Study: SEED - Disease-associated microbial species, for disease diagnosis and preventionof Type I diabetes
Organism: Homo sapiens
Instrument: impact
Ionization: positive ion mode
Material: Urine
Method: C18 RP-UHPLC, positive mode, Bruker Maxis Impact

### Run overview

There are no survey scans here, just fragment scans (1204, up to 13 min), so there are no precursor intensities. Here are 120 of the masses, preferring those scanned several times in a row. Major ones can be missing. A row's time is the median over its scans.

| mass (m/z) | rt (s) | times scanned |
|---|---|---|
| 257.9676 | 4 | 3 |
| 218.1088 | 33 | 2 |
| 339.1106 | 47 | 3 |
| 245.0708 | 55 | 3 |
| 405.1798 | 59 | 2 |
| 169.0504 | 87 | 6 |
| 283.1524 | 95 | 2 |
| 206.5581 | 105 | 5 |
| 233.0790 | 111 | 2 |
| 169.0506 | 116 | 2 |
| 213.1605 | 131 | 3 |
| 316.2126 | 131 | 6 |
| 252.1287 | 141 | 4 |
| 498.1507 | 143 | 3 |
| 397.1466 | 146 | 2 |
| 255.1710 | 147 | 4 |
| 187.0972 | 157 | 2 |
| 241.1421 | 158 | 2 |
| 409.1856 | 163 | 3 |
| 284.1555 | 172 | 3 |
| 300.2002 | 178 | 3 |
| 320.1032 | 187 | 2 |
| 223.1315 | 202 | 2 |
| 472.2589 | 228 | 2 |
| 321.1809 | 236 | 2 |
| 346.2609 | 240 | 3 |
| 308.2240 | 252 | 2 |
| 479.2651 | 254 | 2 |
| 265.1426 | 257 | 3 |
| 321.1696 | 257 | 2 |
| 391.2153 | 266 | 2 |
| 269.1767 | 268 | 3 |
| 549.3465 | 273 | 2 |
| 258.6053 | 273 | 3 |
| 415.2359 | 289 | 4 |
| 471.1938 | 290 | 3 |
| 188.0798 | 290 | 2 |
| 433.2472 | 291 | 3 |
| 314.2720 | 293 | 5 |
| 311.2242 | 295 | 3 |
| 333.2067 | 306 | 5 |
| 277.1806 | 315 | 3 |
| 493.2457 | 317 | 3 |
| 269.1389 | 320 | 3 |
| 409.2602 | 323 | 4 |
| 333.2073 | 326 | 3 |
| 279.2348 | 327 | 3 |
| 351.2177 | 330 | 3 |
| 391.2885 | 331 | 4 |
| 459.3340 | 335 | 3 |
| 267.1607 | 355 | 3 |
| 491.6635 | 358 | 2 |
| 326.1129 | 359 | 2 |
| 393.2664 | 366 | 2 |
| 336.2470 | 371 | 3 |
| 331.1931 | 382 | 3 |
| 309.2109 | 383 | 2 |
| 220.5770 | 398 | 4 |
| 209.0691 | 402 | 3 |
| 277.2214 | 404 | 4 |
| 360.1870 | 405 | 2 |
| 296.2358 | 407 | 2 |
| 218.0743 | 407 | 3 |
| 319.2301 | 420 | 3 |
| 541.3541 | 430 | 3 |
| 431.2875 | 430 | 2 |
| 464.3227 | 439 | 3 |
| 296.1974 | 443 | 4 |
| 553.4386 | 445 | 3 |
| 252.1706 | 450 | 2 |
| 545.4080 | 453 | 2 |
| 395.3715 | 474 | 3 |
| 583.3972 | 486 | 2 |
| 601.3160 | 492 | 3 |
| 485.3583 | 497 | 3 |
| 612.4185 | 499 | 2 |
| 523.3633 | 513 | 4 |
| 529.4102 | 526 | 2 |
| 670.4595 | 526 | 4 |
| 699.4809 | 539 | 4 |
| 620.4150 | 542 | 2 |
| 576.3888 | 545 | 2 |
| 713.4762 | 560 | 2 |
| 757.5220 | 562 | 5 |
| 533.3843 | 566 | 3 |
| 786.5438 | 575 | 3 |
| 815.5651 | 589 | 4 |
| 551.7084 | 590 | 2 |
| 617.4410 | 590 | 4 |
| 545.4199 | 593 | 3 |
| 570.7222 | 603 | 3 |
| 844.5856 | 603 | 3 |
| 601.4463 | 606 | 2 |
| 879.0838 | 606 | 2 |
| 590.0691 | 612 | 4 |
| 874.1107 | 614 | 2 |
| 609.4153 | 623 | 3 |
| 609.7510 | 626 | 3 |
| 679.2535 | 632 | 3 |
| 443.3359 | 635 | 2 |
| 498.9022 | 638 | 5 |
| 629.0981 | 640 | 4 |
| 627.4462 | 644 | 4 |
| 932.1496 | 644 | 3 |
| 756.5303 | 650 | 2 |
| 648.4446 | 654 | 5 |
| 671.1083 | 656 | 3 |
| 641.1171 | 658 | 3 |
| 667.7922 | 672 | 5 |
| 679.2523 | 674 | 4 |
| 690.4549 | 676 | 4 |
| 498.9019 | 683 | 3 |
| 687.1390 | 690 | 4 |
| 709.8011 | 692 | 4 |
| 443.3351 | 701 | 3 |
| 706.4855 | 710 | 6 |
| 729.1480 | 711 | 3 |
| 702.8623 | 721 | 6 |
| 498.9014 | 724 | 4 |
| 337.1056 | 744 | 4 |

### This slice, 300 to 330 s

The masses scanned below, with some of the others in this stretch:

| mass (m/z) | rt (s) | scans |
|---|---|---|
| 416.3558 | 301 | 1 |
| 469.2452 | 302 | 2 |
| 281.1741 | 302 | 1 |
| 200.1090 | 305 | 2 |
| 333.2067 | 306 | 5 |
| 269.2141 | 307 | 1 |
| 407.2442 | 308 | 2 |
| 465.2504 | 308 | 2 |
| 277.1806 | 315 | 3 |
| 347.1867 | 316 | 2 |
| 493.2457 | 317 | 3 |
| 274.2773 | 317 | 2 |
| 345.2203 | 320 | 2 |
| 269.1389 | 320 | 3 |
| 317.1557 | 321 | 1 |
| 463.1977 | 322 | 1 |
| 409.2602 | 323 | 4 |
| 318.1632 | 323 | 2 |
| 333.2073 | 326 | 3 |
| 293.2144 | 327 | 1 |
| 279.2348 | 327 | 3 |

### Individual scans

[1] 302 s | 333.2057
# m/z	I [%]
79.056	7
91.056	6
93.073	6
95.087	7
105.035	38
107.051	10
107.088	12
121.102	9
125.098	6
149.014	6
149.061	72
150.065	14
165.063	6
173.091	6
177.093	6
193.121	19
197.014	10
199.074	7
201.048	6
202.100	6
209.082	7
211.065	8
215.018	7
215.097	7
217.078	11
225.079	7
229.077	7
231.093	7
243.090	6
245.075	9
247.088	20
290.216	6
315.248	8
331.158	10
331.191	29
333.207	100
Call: Tentative composition C20H29O4+. (p = 0.75).
Annotated peaks:
- 79.056 C6H7+
- 91.056 C7H7+
- 95.087 C7H11+
- 105.035 C7H5O+
- 107.051 C7H7O+
- 121.102 C9H13+
- 125.098 C8H13O+
- 149.061 C9H9O2+
- 177.093 C11H13O2+
- 193.121 C12H17O2+
- 209.082 C11H13O4+
- 333.207 C20H29O4+ precursor

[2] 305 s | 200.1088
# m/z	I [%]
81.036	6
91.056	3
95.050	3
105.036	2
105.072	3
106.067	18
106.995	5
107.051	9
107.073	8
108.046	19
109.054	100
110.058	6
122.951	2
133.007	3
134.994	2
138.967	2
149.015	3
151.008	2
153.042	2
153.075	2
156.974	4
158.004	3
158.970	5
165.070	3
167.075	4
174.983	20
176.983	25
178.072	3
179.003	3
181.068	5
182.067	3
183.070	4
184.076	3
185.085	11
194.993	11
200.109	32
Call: Likely formula C13H13NO ([M+H]+, ion C13H14NO+). (p = 0.82).
Annotated peaks:
- 106.067 C7H8N+ (C6H6O lost)
- 107.051 C7H7O+ (C6H7N lost)
- 108.046 C6H6NO+ (C7H8 lost)
- 200.109 C13H14NO+ precursor

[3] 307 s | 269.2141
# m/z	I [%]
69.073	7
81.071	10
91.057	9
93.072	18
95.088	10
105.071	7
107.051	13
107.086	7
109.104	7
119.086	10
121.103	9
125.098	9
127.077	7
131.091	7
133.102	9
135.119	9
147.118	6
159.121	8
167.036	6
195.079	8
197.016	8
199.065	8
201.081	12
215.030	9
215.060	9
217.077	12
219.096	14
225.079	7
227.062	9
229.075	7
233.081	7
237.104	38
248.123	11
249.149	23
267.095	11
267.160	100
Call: Small ions: 125.098 C8H13O+, 121.103 C9H13+, 81.071 C6H9+.

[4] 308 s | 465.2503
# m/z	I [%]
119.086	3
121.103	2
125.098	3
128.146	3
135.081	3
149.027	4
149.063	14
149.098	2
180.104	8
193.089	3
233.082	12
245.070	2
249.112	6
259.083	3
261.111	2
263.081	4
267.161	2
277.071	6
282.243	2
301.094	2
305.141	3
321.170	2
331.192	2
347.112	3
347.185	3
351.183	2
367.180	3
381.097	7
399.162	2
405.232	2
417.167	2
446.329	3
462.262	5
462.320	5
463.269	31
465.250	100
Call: Small ions: 121.103 C9H13+.

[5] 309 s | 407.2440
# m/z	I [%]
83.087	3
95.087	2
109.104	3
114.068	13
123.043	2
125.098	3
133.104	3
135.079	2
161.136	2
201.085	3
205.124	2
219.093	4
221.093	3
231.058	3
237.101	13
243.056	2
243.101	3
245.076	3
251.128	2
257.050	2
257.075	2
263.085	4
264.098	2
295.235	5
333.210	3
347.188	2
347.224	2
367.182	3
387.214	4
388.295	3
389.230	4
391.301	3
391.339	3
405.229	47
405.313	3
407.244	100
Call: Small ions: 95.087 C7H11+, 83.087 C6H11+.

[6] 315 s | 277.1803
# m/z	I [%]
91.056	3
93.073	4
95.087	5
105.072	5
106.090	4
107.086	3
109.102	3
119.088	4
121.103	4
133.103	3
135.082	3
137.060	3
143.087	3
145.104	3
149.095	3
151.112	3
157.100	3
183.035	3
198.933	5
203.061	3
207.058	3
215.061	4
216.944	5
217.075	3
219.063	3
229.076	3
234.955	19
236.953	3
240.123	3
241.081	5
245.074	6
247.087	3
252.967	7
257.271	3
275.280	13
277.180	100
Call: Tentative composition C17H25O3+. This scan alone may not settle the call.

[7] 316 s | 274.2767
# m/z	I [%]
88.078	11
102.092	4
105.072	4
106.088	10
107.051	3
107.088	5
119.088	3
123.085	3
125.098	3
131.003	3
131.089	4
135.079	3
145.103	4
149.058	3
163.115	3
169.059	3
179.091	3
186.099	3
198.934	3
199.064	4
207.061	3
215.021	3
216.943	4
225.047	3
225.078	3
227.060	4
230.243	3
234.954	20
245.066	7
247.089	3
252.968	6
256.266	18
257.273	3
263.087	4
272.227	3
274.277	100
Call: The ion is C16H36NO2+. This scan alone may not settle the call.

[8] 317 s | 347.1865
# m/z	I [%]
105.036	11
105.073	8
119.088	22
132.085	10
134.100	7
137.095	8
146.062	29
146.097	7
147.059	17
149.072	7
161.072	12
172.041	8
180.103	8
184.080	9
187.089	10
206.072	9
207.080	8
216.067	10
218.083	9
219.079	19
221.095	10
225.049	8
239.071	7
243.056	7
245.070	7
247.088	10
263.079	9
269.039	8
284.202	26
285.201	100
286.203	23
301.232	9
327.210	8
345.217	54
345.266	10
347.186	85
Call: Tentative composition C20H27O5+. This scan alone may not settle the call. Some main peaks are unassigned, so the spectrum may be mixed.

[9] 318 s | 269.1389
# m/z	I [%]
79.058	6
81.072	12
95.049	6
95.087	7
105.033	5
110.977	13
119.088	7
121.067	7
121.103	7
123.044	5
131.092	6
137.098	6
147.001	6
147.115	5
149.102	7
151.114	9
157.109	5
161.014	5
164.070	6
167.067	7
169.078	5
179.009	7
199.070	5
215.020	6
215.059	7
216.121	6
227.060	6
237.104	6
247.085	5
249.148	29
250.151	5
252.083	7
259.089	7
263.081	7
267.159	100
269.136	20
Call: Tentative composition C14H21O5+. This scan alone may not settle the call. Some main peaks are unassigned, so the spectrum may be mixed.

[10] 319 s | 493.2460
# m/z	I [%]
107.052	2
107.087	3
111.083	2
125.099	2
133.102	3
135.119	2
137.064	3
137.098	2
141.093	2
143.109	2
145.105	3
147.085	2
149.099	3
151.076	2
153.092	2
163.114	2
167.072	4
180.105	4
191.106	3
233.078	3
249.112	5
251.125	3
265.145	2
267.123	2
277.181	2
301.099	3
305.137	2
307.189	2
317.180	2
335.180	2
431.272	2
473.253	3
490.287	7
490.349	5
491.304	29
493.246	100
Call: Small ions: 143.109 C8H15O2+, 141.093 C8H13O2+, 137.098 C9H13O+, 135.119 C10H15+, 107.087 C8H11+.

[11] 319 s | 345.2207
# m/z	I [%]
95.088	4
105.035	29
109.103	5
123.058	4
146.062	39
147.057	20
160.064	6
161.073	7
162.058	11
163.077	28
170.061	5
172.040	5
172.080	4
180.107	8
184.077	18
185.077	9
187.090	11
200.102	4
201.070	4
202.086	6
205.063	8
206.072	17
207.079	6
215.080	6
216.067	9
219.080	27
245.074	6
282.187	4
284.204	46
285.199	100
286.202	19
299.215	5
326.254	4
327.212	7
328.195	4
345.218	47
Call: Tentative composition C20H29N2O3+. This scan alone may not settle the call. (p = 0.68).
Annotated peaks:
- 105.035 C7H5O+
- 147.057 C8H7N2O+
- 163.077 C10H11O2+
- 170.061 C11H8NO+
- 172.040 C10H6NO2+
- 184.077 C12H10NO+
- 202.086 C12H12NO2+
- 205.063 C10H9N2O3+
- 207.079 C10H11N2O3+
- 215.080 C12H11N2O2+
- 216.067 C12H10NO3+
- 282.187 C19H24NO+ (CH5NO2 lost)
- 284.204 C19H26NO+ (CH3NO2 lost)
- 285.199 C18H25N2O+ (C2H4O2 lost)
- 299.215 C19H27N2O+ (CH2O2 lost)
- 345.218 C20H29N2O3+ precursor

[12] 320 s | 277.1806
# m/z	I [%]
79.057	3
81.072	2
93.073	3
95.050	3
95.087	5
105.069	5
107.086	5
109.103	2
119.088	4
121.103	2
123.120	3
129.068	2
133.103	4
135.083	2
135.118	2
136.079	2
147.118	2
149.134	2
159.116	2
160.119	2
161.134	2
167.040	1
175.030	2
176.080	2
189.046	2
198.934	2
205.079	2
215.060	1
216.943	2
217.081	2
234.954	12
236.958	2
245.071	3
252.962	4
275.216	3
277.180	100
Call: Tentative composition C17H25O3+.

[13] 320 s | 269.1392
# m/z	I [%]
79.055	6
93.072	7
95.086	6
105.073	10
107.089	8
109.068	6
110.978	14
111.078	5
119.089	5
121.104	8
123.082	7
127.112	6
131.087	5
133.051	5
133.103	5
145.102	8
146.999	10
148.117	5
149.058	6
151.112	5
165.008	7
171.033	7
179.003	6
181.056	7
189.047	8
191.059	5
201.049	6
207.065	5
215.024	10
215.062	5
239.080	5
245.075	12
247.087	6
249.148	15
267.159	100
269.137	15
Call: Tentative composition C14H21O5+. This scan alone may not settle the call. Some main peaks are unassigned, so the spectrum may be mixed.

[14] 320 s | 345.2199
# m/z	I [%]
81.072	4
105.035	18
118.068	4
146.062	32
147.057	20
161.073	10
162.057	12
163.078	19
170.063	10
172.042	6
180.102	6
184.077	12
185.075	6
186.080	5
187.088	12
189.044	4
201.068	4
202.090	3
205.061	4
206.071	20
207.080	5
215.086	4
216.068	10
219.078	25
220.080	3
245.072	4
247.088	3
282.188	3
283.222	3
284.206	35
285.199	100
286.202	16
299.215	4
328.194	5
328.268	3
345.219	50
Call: Likely formula C20H28N2O3 ([M+H]+, ion C20H29N2O3+). (p = 0.84).
Annotated peaks:
- 105.035 C7H5O+
- 146.062 C9H8NO+
- 147.057 C8H7N2O+
- 161.073 C9H9N2O+
- 162.057 C9H8NO2+
- 180.102 C10H14NO2+
- 184.077 C12H10NO+
- 187.088 C11H11N2O+
- 205.061 C10H9N2O3+
- 216.068 C12H10NO3+
- 219.078 C11H11N2O3+
- 285.199 C18H25N2O+ (C2H4O2 lost)
- 328.194 C20H26NO3+ (NH3 lost)
- 345.219 C20H29N2O3+ precursor

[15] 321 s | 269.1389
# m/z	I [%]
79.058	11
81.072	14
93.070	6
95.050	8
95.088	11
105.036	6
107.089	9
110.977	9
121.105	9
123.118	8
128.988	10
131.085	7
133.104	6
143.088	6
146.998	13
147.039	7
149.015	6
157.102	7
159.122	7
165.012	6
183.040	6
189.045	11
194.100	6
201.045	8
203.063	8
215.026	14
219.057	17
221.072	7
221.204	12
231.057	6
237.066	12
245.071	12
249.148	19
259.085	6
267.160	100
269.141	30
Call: Tentative composition C14H21O5+. This scan alone may not settle the call. Some main peaks are unassigned, so the spectrum may be mixed.

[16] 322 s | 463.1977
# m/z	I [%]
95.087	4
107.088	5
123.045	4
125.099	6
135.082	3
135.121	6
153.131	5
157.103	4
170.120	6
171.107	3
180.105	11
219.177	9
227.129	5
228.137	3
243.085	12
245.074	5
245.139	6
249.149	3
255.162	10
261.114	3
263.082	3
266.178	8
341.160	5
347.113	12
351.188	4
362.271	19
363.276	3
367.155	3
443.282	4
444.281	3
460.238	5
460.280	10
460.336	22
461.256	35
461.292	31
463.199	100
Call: Tentative composition C22H32NaO9+. This scan alone may not settle the call.

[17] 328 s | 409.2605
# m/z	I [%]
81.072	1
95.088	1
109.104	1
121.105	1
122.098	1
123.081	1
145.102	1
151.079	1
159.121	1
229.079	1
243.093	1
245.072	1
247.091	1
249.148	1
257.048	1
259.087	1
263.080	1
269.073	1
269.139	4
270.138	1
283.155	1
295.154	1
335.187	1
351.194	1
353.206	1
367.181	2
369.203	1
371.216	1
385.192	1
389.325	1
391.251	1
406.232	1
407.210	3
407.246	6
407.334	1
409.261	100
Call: Neutral losses: H2O to 391.251. Small ions: 122.098 C8H12N+, 81.072 C6H9+.

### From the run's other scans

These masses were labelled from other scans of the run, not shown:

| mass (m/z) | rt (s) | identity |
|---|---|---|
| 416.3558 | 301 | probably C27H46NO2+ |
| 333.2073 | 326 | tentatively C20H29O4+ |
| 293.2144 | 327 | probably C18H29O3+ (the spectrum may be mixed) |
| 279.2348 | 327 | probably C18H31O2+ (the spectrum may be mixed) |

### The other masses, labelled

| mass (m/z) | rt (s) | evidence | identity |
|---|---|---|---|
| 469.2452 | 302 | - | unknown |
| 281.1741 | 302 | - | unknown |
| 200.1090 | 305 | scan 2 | probably C13H13NO [M+H]+ |
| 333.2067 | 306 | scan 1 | tentatively C20H29O4+ |
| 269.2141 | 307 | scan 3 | unknown |
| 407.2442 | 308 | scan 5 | unknown |
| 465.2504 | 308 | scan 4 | unknown |
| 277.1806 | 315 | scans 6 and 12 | tentatively C17H25O3+ |
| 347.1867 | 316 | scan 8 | tentatively C20H27O5+ (the spectrum may be mixed) |
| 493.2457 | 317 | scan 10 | unknown |
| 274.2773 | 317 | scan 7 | probably C16H36NO2+ |
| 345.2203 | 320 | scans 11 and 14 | probably C20H28N2O3 [M+H]+ |
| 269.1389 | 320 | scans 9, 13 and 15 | tentatively C14H21O5+ (the spectrum may be mixed) |
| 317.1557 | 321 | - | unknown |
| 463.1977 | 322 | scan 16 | tentatively C22H32NaO9+ |
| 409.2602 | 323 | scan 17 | unknown |
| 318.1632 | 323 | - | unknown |